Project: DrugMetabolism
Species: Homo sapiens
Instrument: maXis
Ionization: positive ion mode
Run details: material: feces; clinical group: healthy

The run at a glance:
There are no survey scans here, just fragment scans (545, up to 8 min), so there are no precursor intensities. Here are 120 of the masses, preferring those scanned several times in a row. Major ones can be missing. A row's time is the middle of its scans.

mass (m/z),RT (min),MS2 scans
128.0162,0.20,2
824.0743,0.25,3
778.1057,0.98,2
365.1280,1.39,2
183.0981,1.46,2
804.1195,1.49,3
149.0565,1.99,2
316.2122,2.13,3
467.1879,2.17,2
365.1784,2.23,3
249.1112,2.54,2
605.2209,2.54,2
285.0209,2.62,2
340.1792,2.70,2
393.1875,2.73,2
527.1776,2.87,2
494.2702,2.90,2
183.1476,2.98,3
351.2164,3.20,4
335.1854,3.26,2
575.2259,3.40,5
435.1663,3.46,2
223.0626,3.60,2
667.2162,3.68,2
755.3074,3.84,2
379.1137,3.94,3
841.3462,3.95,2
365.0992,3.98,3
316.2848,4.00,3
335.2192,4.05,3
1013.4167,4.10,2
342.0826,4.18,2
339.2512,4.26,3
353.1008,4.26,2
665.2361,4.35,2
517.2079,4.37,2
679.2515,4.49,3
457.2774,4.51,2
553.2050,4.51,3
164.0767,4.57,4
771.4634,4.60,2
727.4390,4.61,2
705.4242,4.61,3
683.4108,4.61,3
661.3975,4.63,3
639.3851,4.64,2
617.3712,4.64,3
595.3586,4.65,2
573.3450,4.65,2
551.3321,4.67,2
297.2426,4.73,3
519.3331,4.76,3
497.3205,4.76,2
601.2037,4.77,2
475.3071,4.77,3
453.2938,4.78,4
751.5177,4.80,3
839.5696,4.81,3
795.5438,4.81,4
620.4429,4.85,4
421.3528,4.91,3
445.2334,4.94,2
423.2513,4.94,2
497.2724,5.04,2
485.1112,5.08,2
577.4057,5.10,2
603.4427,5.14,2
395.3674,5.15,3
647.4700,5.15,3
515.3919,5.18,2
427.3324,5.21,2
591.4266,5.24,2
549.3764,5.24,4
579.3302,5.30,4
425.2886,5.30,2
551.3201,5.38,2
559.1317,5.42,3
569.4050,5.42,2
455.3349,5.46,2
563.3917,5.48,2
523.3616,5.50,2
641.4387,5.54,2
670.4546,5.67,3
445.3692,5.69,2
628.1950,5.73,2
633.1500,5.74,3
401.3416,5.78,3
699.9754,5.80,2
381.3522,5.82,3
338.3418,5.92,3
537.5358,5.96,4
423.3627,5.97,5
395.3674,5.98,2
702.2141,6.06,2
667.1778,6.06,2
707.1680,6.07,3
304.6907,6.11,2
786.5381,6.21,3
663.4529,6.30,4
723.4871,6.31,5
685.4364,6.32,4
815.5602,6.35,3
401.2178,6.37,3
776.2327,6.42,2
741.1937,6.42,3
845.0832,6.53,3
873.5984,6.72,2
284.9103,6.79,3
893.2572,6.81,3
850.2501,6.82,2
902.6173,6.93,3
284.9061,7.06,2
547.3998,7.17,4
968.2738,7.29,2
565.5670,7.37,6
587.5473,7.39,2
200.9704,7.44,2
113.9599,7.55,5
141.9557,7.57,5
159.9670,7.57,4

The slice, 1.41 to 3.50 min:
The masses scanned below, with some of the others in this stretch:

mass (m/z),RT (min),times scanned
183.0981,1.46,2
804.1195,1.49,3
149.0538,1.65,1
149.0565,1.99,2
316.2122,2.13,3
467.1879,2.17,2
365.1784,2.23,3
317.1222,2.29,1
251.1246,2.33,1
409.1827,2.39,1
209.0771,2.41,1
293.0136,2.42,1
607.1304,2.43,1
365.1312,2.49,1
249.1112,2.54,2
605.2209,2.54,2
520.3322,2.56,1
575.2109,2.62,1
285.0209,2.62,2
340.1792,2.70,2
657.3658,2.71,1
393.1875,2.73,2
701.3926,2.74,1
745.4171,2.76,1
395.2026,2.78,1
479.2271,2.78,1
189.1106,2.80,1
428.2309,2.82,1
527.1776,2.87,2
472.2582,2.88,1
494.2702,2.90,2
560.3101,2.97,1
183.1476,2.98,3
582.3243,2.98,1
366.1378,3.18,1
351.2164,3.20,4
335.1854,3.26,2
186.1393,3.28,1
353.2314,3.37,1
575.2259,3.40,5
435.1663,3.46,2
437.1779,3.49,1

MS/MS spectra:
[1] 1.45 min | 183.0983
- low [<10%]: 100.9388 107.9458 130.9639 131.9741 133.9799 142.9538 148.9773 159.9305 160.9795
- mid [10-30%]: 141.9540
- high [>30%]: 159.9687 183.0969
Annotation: Likely inorganic or metal-containing ion. This scan alone may not settle the call.

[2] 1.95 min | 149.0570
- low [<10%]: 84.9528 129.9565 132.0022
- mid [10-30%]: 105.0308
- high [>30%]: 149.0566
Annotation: Best ion formula, uncertain: C7H10NaO2+. This scan alone may not settle the call.

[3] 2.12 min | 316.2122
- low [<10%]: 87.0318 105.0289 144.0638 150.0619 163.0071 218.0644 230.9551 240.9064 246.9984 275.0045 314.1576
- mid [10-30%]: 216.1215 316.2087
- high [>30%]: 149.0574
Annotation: [M+H]+ of C16H29NO5; a weak lead is COC(=O)CCC(=O)OCCN1C(C)(C)CC(O)CC1(C)C or something close to it. This scan alone may not settle the call.
Candidates for C16H29NO5 [M+H]+, with the chance of each:
  COC(=O)CCC(=O)OCCN1C(C)(C)CC(O)CC1(C)C, p=0.33
  C=C(CC(=O)OC)OOCCN1C(C)(C)CC(O)CC1(C)C, p=0.06
  COC(=O)CCC(=O)OCCN1C(C)(C)CCC(O)C1(C)C, p=0.04
  none of these, p=0.57

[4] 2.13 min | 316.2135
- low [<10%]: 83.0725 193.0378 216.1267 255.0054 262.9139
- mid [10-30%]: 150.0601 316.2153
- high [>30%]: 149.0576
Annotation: Best ion formula, uncertain: C16H30NO5+. This scan alone may not settle the call.

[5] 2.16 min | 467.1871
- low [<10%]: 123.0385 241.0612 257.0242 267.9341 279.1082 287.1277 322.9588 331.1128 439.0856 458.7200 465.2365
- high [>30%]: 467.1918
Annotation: Best ion formula, uncertain: C21H32NaO10+. This ion alone may not settle the call.

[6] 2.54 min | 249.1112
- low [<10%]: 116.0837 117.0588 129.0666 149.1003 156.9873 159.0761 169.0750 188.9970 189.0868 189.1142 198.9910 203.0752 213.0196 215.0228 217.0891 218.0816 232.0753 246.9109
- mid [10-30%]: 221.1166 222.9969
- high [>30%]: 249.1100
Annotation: Mass differences fit CO to 221.1166. Composition C14H17O4+; not identified further. This scan alone may not settle the call.

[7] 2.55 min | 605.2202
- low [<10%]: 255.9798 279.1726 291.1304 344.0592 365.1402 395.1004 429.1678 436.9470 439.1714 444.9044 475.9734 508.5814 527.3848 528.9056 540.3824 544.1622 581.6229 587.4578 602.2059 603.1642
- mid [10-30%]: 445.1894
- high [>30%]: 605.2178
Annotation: Best ion formula, uncertain: C28H38NaO13+.

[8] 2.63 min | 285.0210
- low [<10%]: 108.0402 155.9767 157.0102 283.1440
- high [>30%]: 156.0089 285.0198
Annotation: Tentatively Sulfachloropyridazine, Nc1ccc(S(=O)(=O)Nc2ccc(Cl)nn2)cc1 (C10H9ClN4O2S, [M+H]+).
Candidates for C10H9ClN4O2S [M+H]+, with the chance of each:
  Sulfachloropyridazine, Nc1ccc(S(=O)(=O)Nc2ccc(Cl)nn2)cc1, p=0.63
  none of these, p=0.37

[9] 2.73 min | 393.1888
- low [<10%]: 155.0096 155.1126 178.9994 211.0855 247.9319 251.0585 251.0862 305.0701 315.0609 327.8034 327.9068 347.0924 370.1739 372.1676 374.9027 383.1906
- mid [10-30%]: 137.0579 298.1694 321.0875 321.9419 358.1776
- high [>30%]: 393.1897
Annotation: Best ion formula, uncertain: C21H29O7+. This scan alone may not settle the call.

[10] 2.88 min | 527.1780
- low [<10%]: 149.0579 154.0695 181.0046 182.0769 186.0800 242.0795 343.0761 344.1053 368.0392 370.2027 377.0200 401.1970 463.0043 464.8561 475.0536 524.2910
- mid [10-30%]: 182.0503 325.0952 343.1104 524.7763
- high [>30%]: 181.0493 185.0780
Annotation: C24H31O13+; most likely C24H30O13 as [M+H]+. No structure assigned. This scan alone may not settle the call.
Candidates for C24H30O13 [M+H]+, with the chance of each:
  COc1cc(C(=O)OCC2OC(Oc3cc(OC)c(OC)c(OC)c3)C(O)C(O)C2O)cc(OC)c1O, p=0.16
  COc1cc(OC)c(OC2OC(COC(=O)c3cc(OC)c(O)c(OC)c3)C(O)C(O)C2O)c(OC)c1 (in silico), p=0.03
  none of these, p=0.81

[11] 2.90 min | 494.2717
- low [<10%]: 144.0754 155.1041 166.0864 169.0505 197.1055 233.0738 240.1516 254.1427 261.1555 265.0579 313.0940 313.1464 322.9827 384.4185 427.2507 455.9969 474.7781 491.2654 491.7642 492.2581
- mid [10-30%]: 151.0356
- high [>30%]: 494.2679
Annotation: Best ion formula, uncertain: C26H40NO8+. This ion alone may not settle the call.

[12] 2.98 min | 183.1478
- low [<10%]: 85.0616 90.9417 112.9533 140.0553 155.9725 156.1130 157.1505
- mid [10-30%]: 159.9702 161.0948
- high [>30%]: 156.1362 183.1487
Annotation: Mass differences fit HCN to 156.1362. C10H19N2O+; most likely C10H18N2O as [M+H]+. No structure assigned. This scan alone may not settle the call.

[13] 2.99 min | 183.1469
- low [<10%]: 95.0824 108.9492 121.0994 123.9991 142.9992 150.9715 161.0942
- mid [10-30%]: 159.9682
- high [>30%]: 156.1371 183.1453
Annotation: Fragment formulas: 156.1371 C9H18NO+, 121.0994 C9H13+. C10H19N2O+; most likely C10H18N2O as [M+H]+. No structure assigned.

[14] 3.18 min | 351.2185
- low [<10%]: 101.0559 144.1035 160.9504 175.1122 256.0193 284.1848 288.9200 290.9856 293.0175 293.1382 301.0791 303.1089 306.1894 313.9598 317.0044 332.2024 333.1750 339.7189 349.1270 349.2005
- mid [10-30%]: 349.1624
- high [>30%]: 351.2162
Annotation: Best ion formula, uncertain: C20H31O5+. This scan alone may not settle the call.

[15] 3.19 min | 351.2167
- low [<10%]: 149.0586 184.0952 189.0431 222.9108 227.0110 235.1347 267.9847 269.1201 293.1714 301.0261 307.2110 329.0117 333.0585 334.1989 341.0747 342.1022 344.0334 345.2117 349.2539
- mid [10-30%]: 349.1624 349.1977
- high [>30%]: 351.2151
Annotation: Best ion formula, uncertain: C18H32NaO5+. This scan alone may not settle the call.

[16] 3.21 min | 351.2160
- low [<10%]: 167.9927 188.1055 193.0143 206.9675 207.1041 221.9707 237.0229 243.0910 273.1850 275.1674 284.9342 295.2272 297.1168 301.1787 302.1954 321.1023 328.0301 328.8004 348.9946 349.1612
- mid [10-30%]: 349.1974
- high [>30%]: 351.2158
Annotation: Best ion formula, uncertain: C18H32NaO5+. This scan alone may not settle the call.

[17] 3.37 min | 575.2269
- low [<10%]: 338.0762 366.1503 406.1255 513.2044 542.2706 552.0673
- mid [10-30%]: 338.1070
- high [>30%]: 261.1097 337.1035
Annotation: Best ion formula, uncertain: C31H36NaO9+.

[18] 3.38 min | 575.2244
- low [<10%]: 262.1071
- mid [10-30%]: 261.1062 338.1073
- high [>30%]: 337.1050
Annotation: Best ion formula, uncertain: C31H36NaO9+.

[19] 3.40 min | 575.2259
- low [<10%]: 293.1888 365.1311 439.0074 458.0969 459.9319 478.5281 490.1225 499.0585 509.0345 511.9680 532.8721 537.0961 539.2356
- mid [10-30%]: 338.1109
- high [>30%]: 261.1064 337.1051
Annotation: C31H36NaO9+; most likely C31H36O9 as [M+Na]+. No structure assigned. This scan alone may not settle the call.

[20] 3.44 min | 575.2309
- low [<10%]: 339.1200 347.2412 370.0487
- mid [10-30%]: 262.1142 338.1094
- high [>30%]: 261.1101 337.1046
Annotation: Best ion formula, uncertain: C31H36NaO9+. This scan alone may not settle the call.

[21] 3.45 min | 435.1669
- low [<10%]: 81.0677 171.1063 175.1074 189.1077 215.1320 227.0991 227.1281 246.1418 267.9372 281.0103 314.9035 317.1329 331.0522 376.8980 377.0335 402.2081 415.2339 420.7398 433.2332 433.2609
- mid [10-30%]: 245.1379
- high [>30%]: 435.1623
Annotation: Best ion formula, uncertain: C20H28NaO9+. This scan alone may not settle the call.

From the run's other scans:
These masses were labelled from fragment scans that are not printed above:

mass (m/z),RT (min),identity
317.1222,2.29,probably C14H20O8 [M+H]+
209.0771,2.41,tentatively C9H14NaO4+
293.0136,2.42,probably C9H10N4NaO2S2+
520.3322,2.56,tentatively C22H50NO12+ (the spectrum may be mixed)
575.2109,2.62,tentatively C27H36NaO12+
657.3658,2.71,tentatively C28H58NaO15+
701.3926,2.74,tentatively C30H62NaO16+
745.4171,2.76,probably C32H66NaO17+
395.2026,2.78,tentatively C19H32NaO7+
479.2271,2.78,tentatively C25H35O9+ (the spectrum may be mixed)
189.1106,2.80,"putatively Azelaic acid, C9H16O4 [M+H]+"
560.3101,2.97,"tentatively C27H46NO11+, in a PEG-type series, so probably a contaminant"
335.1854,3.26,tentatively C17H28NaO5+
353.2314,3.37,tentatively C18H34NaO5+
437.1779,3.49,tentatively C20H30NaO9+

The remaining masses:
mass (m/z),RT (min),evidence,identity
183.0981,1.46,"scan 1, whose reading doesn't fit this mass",unknown
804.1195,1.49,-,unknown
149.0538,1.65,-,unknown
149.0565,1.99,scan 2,tentatively C7H10NaO2+
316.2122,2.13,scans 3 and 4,"tentatively COC(=O)CCC(=O)OCCN1C(C)(C)CC(O)CC1(C)C or an isomer, C16H29NO5 [M+H]+, usually a lab contaminant"
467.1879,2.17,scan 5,tentatively C21H32NaO10+
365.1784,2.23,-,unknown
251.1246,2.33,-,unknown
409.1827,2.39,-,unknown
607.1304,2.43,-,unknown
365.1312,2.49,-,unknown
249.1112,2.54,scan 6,probably C14H17O4+
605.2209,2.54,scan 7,tentatively C28H38NaO13+
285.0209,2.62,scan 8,"tentatively Sulfachloropyridazine, C10H9ClN4O2S [M+H]+, often an added standard"
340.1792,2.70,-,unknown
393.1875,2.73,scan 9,tentatively C21H29O7+
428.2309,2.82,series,"probably an ethoxylated polymer, in a series with steps of C2H4O"
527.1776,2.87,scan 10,probably C24H30O13 [M+H]+
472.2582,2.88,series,"probably an ethoxylated polymer, in a series with steps of C2H4O"
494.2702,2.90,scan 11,"tentatively C26H40NO8+, in a PEG-type series, so probably a contaminant"
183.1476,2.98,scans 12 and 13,probably C10H18N2O [M+H]+
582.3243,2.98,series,"probably an ethoxylated polymer, in a series with steps of C2H4O"
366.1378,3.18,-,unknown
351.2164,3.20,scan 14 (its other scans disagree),tentatively C20H31O5+
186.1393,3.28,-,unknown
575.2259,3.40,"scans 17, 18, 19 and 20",probably C31H36O9 [M+Na]+
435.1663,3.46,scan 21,tentatively C20H28NaO9+